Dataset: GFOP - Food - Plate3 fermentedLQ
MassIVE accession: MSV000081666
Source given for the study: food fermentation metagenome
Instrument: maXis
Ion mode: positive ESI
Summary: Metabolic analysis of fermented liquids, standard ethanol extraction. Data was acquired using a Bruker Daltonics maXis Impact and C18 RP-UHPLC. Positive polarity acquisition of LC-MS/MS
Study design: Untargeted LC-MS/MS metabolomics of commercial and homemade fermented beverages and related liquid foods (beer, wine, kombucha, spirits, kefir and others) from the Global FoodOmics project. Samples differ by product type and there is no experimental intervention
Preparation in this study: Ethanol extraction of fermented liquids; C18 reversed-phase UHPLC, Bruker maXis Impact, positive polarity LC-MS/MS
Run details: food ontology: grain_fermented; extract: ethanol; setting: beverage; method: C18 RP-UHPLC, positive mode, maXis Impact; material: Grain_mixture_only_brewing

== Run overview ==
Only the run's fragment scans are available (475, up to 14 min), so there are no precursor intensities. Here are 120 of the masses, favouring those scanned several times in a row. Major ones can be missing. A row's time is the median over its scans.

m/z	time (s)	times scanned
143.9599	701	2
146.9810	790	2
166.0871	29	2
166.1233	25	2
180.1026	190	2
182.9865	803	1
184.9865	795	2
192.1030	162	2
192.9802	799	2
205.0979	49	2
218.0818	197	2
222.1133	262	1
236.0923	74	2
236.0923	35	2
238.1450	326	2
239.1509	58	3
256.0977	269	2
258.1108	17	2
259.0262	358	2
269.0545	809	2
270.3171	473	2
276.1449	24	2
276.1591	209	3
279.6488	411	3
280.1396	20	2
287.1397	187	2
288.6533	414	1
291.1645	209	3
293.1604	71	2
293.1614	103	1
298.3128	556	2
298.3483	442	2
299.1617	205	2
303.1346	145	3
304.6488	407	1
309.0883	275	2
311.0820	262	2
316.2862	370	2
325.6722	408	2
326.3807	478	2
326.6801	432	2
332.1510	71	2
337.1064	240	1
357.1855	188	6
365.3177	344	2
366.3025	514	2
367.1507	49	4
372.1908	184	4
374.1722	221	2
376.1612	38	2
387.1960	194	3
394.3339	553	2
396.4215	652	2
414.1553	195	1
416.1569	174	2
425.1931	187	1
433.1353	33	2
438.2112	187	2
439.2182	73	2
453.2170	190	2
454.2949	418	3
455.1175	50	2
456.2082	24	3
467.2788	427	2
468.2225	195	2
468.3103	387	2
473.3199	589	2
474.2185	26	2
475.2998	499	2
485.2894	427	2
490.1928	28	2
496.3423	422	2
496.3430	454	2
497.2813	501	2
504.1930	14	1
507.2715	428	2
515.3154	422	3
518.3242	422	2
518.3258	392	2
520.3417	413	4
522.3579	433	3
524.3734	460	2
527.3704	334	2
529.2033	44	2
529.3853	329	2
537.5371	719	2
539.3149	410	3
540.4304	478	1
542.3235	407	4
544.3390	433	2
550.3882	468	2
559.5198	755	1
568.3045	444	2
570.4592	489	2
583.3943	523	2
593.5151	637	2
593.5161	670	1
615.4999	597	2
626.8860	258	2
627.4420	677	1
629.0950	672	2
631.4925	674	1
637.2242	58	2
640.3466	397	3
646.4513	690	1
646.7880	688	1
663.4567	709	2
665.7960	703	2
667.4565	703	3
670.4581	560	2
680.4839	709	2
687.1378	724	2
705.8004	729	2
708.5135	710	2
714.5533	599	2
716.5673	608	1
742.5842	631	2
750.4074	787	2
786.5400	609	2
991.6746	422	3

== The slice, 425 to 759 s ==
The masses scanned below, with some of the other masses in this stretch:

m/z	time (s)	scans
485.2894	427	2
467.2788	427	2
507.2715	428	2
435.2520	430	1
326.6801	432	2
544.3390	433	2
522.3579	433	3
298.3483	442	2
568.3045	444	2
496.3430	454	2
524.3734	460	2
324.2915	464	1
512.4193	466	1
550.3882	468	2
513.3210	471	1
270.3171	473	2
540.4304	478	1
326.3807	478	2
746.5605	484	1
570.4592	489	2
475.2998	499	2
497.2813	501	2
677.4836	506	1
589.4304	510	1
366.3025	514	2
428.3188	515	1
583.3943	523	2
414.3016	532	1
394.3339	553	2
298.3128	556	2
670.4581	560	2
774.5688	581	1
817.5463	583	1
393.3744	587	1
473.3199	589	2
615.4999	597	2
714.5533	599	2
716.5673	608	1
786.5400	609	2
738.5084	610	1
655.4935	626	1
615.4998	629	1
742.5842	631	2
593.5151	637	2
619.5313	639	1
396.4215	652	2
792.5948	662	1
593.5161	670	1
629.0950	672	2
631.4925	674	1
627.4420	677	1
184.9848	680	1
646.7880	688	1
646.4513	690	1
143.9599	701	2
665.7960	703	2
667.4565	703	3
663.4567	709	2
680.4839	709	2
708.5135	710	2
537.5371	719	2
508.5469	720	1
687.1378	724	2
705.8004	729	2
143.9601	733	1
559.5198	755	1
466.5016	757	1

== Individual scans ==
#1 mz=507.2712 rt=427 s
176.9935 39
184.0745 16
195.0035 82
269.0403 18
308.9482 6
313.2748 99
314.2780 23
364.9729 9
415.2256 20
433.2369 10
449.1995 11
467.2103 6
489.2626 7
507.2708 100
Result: Likely the lipid LPG 16:0 (C22H45O9P, [M+Na]+).
Annotated peaks:
- 176.9935 C3H7NaO5P+
- 195.0035 C3H9NaO6P+
- 313.2748 C19H37O3+
- 489.2626 C22H43NaO8P+ (H2O lost)
- 507.2708 precursor

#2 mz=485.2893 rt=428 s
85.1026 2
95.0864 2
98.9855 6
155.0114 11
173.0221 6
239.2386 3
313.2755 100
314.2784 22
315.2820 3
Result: Elutes with scan 1, and together they fit one molecule, C22H45O9P, as [M+Na]+ there and [M+H]+ here. Lipid LPG 16:0 (C22H45O9P, [M+H]+), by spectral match.
Annotated peaks:
- 155.0114 C3H8O5P+
- 173.0221 C3H10O6P+
- 239.2386 C16H31O+
- 313.2755 C19H37O3+

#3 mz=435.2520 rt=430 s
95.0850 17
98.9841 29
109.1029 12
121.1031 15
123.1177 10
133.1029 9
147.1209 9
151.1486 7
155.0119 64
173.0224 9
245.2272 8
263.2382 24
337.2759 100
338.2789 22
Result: A weak lead: LPA 18:2, C21H39O7P, [M+H]+.
Annotated peaks:
- 98.9841 H4O4P+
- 123.1177 C9H15+
- 133.1029 C10H13+
- 151.1486 C11H19+
- 155.0119 C3H8O5P+
- 173.0224 C3H10O6P+
- 245.2272 C18H29+
- 263.2382 C18H31O+
- 337.2759 C21H37O3+ (H3PO4 lost)

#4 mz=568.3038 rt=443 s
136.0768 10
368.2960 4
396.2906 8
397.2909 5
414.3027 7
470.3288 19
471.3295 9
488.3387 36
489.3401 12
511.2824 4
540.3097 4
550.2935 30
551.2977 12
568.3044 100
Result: Mass differences fit H2O to 550.2935, CO to 540.3097, HPO3 to 488.3387, H3PO4 to 470.3288. By mass alone: 136.0768 C8H10NO+. Commonly read as 136.0768 (tyrosine immonium), though other structures fit.

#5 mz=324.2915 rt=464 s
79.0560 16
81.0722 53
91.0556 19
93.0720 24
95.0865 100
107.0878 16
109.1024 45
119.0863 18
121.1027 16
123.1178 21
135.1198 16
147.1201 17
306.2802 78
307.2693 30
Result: C20H38NO2+; most likely C20H37NO2 as [M+H]+. No structure assigned.
Annotated peaks:
- 91.0556 C7H7+
- 95.0865 C7H11+
- 109.1024 C8H13+
- 119.0863 C9H11+
- 121.1027 C9H13+
- 123.1178 C9H15+
- 306.2802 C20H36NO+ (H2O lost)

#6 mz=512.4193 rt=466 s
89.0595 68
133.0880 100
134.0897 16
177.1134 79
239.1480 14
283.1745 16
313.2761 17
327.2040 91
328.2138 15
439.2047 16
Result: C26H58NO8+; most likely C26H54O8 as [M+NH4]+. No structure assigned. Likely class: Organooxygen compounds. A better scan would help confirm this.
Structure candidates for C26H54O8 [M+NH4]+, most likely first:
- Dodecylheptaglycol, CCCCCCCCCCCCOCCOCCOCCOCCOCCOCCOCCO, p=0.29
- CCCCCCCCCCC(C)OCCOCCOCCOCCOCCOCCOCCO (in silico), p=0.05
- something else, p=0.66
Annotated peaks:
- 89.0595 C4H9O2+
- 177.1134 C8H17O4+
- 327.2040 C14H31O8+

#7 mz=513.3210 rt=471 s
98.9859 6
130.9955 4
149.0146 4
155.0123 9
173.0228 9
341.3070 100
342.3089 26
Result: Likely the lipid LPG 18:0 (C24H49O9P, [M+H]+).
Annotated peaks:
- 155.0123 C3H8O5P+
- 173.0228 C3H10O6P+
- 341.3070 C21H41O3+

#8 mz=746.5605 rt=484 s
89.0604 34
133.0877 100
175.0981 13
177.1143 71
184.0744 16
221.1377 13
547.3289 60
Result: C37H80NO13+; most likely C37H76O13 as [M+NH4]+. No structure assigned. Likely class: Organooxygen compounds.
Structure candidates for C37H76O13 [M+NH4]+, most likely first:
- CCCCCCCCCCCCCOCCOCCOCCOCCOCCOCCOCCOCCOCCOCCOCCOCCO, p=0.09
- CCCCCCCCCCCC(C)OCCOCCOCCOCCOCCOCCOCCOCCOCCOCCOCCOCCO (in silico), p=0.06
- something else, p=0.85
Annotated peaks:
- 89.0604 C4H9O2+
- 133.0877 C6H13O3+
- 175.0981 C8H15O4+
- 177.1143 C8H17O4+

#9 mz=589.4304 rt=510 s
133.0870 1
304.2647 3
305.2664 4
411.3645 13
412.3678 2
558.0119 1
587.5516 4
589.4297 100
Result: Tentatively CCCCCCCCCCCCCCOCCOCCOCCOCCOCCOCCOCCOCCO or a related isomer (C30H62O9, [M+Na]+). Likely class: Organooxygen compounds. This ion alone may not settle the call.
Annotated peaks:
- 133.0870 C6H13O3+
- 589.4297 precursor

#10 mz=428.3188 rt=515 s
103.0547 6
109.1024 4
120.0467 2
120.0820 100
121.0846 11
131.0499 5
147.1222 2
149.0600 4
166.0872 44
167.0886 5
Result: A weak lead: FA 18:2 amide of phenylalanine, C27H41NO3, [M+H]+.
Annotated peaks:
- 103.0547 C8H7+
- 109.1024 C8H13+
- 120.0820 C8H10N+
- 131.0499 C9H7O+
- 149.0600 C9H9O2+
- 166.0872 C9H12NO2+

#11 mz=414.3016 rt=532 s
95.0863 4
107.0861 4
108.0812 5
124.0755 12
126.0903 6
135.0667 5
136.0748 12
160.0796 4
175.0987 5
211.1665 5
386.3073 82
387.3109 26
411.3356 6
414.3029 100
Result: Mass differences fit CO to 386.3073. By mass alone: 108.0812 C7H10N+, 107.0861 C8H11+, 95.0863 C7H11+.

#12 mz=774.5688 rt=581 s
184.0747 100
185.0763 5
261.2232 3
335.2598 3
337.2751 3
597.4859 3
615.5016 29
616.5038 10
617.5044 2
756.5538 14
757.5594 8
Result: A weak lead: PC 34:2;O, C42H80NO9P, [M+H]+.
Annotated peaks:
- 184.0747 C5H15NO4P+
- 615.5016 C39H67O5+

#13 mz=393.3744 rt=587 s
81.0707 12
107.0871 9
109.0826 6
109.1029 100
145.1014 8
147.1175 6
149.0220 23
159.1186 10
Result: Tentative composition C26H49O2+. This ion alone may not settle the call.
Annotated peaks:
- 81.0707 C6H9+
- 107.0871 C8H11+
- 109.1029 C8H13+
- 145.1014 C11H13+
- 147.1175 C11H15+
- 159.1186 C12H15+

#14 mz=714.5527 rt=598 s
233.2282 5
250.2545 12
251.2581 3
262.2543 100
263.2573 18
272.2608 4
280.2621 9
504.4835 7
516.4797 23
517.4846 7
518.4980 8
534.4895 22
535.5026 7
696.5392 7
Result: A weak lead: HexCer 34:2;O3, C40H75NO9, [M+H]+.
Annotated peaks:
- 233.2282 C17H29+
- 250.2545 C17H32N+
- 262.2543 C18H32N+
- 504.4835 C33H62NO2+
- 516.4797 C34H62NO2+
- 518.4980 C34H64NO2+
- 534.4895 C34H64NO3+

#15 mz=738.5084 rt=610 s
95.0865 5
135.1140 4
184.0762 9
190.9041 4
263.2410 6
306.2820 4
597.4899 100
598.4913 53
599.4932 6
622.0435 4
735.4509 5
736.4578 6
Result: Tentative composition C41H73NO8P+.

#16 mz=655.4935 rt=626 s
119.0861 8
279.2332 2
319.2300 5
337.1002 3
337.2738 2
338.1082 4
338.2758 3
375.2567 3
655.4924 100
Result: Tentative composition C39H68NaO6+.
Annotated peaks:
- 119.0861 C9H11+
- 279.2332 C18H31O2+
- 319.2300 C20H31O3+
- 337.2738 C19H38NaO3+
- 375.2567 C23H35O4+
- 655.4924 precursor

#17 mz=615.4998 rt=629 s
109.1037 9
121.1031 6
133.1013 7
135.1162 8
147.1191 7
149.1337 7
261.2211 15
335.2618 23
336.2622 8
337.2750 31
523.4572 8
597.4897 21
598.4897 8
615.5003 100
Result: Mass differences fit H2O to 597.4897. By mass alone: 149.1337 C11H17+, 133.1013 C10H13+.

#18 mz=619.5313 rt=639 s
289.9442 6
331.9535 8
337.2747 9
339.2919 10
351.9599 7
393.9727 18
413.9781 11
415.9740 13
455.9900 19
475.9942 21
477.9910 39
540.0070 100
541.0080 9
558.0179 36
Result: Tentative composition C39H71O5+. Much of the strong signal is not assigned to this ion.

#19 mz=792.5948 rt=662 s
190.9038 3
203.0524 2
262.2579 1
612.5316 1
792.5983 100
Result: The ion is C44H83NNaO9+. This ion alone may not settle the call.

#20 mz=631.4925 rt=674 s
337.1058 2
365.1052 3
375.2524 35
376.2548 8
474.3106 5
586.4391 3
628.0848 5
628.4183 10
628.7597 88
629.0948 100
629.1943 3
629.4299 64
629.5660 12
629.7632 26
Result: Tentative composition C37H68NaO6+. Much of the strong signal is not assigned to this ion.

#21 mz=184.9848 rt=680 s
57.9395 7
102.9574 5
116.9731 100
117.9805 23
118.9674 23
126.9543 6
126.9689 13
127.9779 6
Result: Reads as inorganic or metal-containing ion.

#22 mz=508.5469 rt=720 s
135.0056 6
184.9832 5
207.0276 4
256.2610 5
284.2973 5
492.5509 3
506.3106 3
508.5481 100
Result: Tentative composition C34H70NO+. A better scan would help confirm this.

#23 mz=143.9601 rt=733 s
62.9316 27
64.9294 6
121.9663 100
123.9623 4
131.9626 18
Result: Reads as inorganic or metal-containing ion.

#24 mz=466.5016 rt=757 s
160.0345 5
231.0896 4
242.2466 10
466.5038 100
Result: Tentative composition C31H64NO+. A better scan would help confirm this.

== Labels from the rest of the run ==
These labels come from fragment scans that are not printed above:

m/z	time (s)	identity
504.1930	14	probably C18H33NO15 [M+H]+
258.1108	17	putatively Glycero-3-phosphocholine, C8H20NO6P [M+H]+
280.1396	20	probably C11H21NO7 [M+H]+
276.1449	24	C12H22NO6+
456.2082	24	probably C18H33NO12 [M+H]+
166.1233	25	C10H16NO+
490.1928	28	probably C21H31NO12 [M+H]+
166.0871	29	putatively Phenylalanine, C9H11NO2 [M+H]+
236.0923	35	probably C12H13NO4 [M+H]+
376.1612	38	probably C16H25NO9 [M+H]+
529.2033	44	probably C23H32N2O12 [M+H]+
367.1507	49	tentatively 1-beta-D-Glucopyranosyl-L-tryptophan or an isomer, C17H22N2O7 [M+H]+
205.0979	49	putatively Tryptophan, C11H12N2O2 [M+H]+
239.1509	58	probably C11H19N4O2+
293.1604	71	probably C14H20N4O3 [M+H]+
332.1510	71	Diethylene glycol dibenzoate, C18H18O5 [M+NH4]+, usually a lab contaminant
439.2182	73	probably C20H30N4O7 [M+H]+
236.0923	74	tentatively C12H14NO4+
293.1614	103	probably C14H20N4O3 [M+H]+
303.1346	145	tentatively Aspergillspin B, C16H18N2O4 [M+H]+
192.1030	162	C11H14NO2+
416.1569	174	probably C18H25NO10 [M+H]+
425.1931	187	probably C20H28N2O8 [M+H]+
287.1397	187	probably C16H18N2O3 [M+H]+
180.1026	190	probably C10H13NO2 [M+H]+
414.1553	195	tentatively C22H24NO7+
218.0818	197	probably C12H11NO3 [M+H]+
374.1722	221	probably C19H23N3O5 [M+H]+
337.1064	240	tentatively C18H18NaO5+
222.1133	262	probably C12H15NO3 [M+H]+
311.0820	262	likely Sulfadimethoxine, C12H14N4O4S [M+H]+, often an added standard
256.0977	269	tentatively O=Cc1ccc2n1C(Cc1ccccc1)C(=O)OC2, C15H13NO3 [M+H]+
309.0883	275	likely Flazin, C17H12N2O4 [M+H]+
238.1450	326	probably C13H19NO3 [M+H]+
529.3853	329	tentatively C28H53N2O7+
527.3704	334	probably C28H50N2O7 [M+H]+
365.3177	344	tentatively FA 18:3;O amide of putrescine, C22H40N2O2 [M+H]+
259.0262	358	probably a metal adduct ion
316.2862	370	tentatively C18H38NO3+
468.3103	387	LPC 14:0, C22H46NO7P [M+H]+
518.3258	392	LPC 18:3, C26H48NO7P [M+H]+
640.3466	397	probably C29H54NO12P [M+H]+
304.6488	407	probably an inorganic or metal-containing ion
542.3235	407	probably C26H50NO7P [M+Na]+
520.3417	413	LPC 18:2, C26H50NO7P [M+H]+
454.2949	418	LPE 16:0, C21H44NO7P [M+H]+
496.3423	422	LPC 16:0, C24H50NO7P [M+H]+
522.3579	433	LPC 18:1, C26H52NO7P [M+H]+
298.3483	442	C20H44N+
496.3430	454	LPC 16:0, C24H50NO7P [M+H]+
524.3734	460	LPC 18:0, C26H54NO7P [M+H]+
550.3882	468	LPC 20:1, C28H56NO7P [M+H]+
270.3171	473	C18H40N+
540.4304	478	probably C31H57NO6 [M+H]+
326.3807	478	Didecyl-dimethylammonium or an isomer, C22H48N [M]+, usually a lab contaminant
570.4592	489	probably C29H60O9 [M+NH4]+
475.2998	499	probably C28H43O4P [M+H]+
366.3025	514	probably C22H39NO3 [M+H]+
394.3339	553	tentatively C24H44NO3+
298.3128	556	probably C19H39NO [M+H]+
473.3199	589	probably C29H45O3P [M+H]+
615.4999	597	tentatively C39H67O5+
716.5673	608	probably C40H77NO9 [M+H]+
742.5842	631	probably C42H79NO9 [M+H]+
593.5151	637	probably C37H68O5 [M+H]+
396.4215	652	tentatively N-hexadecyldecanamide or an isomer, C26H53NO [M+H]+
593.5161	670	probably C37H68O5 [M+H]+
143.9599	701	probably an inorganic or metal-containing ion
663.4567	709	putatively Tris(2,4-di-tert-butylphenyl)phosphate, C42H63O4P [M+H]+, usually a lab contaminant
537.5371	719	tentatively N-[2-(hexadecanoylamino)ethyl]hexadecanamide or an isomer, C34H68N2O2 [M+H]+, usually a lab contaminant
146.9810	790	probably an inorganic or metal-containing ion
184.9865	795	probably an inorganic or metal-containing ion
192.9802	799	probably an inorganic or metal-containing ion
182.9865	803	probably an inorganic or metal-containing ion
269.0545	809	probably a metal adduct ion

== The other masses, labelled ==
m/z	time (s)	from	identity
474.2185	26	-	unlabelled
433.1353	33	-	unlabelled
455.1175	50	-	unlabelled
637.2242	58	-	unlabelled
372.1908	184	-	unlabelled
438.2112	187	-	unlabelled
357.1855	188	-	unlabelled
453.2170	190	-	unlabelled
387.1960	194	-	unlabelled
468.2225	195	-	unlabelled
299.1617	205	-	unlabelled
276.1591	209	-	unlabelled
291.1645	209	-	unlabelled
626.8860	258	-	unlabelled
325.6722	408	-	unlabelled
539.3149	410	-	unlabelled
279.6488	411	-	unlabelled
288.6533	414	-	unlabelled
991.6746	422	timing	probably [2M+H]+ of the molecule that gives 496.3423 (LPC 16:0)
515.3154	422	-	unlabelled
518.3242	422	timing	probably [M+Na]+ of the molecule that gives 496.3423 (LPC 16:0)
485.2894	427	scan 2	putatively LPG 16:0, C22H45O9P [M+H]+
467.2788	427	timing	probably [M+H-H2O]+ of the molecule that gives 485.2894 (putatively LPG 16:0)
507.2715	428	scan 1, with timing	probably [M+Na]+ of the molecule that gives 485.2894 (putatively LPG 16:0)
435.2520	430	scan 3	tentatively LPA 18:2, C21H39O7P [M+H]+
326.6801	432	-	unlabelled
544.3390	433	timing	probably [M+Na]+ of the molecule that gives 522.3579 (LPC 18:1)
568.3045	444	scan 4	unlabelled
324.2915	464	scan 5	probably C20H37NO2 [M+H]+
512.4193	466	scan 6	probably C26H54O8 [M+NH4]+
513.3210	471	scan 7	likely LPG 18:0, C24H49O9P [M+H]+
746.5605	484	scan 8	probably C37H76O13 [M+NH4]+
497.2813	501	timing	probably [M+Na]+ of the molecule that gives 475.2998 (C28H43O4P)
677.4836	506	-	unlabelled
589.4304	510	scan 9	tentatively CCCCCCCCCCCCCCOCCOCCOCCOCCOCCOCCOCCOCCO or an isomer, C30H62O9 [M+Na]+, usually a lab contaminant
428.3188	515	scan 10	tentatively FA 18:2 amide of phenylalanine, C27H41NO3 [M+H]+
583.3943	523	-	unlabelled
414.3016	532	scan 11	unlabelled
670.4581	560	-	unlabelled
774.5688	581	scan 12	tentatively PC 34:2;O, C42H80NO9P [M+H]+
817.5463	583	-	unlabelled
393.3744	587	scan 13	tentatively C26H49O2+
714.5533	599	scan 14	tentatively HexCer 34:2;O3, C40H75NO9 [M+H]+
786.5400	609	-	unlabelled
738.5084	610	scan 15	tentatively C41H73NO8P+
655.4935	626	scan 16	tentatively C39H68NaO6+
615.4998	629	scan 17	unlabelled
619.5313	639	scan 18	tentatively C39H71O5+ (the spectrum may be mixed)
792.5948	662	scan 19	probably C44H83NNaO9+
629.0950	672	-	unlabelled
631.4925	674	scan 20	tentatively C37H68NaO6+ (the spectrum may be mixed)
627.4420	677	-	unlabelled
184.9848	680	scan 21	probably an inorganic or metal-containing ion
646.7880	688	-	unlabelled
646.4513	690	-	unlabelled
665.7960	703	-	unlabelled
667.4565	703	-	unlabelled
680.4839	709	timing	probably [M+NH4]+ of the molecule that gives 663.4567 (putatively Tris(2,4-di-tert-butylphenyl)phosphate), usually a lab contaminant
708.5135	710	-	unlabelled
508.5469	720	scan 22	tentatively C34H70NO+
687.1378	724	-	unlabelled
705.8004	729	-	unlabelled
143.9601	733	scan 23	probably an inorganic or metal-containing ion
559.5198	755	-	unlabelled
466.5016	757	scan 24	tentatively C31H64NO+
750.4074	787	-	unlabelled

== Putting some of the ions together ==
- At 422 s, 3 masses probably come from one molecule, LPC 16:0 (C24H50NO7P): 496.3423 [M+H]+, 518.3242 [M+Na]+ and 991.6746 [2M+H]+.
- At 427 s, 3 masses probably come from one molecule, putatively LPG 16:0 (C22H45O9P): 485.2894 [M+H]+, 507.2715 [M+Na]+ and 467.2788 [M+H-H2O]+.
- At 433 s, 2 masses probably come from one molecule, LPC 18:1 (C26H52NO7P): 522.3579 [M+H]+ and 544.3390 [M+Na]+.
- At 499 s, 2 masses probably come from one molecule, C28H43O4P: 475.2998 [M+H]+ and 497.2813 [M+Na]+.
- At 709 s, 2 masses probably come from one molecule, putatively Tris(2,4-di-tert-butylphenyl)phosphate (C42H63O4P), usually a lab contaminant: 663.4567 [M+H]+ and 680.4839 [M+NH4]+.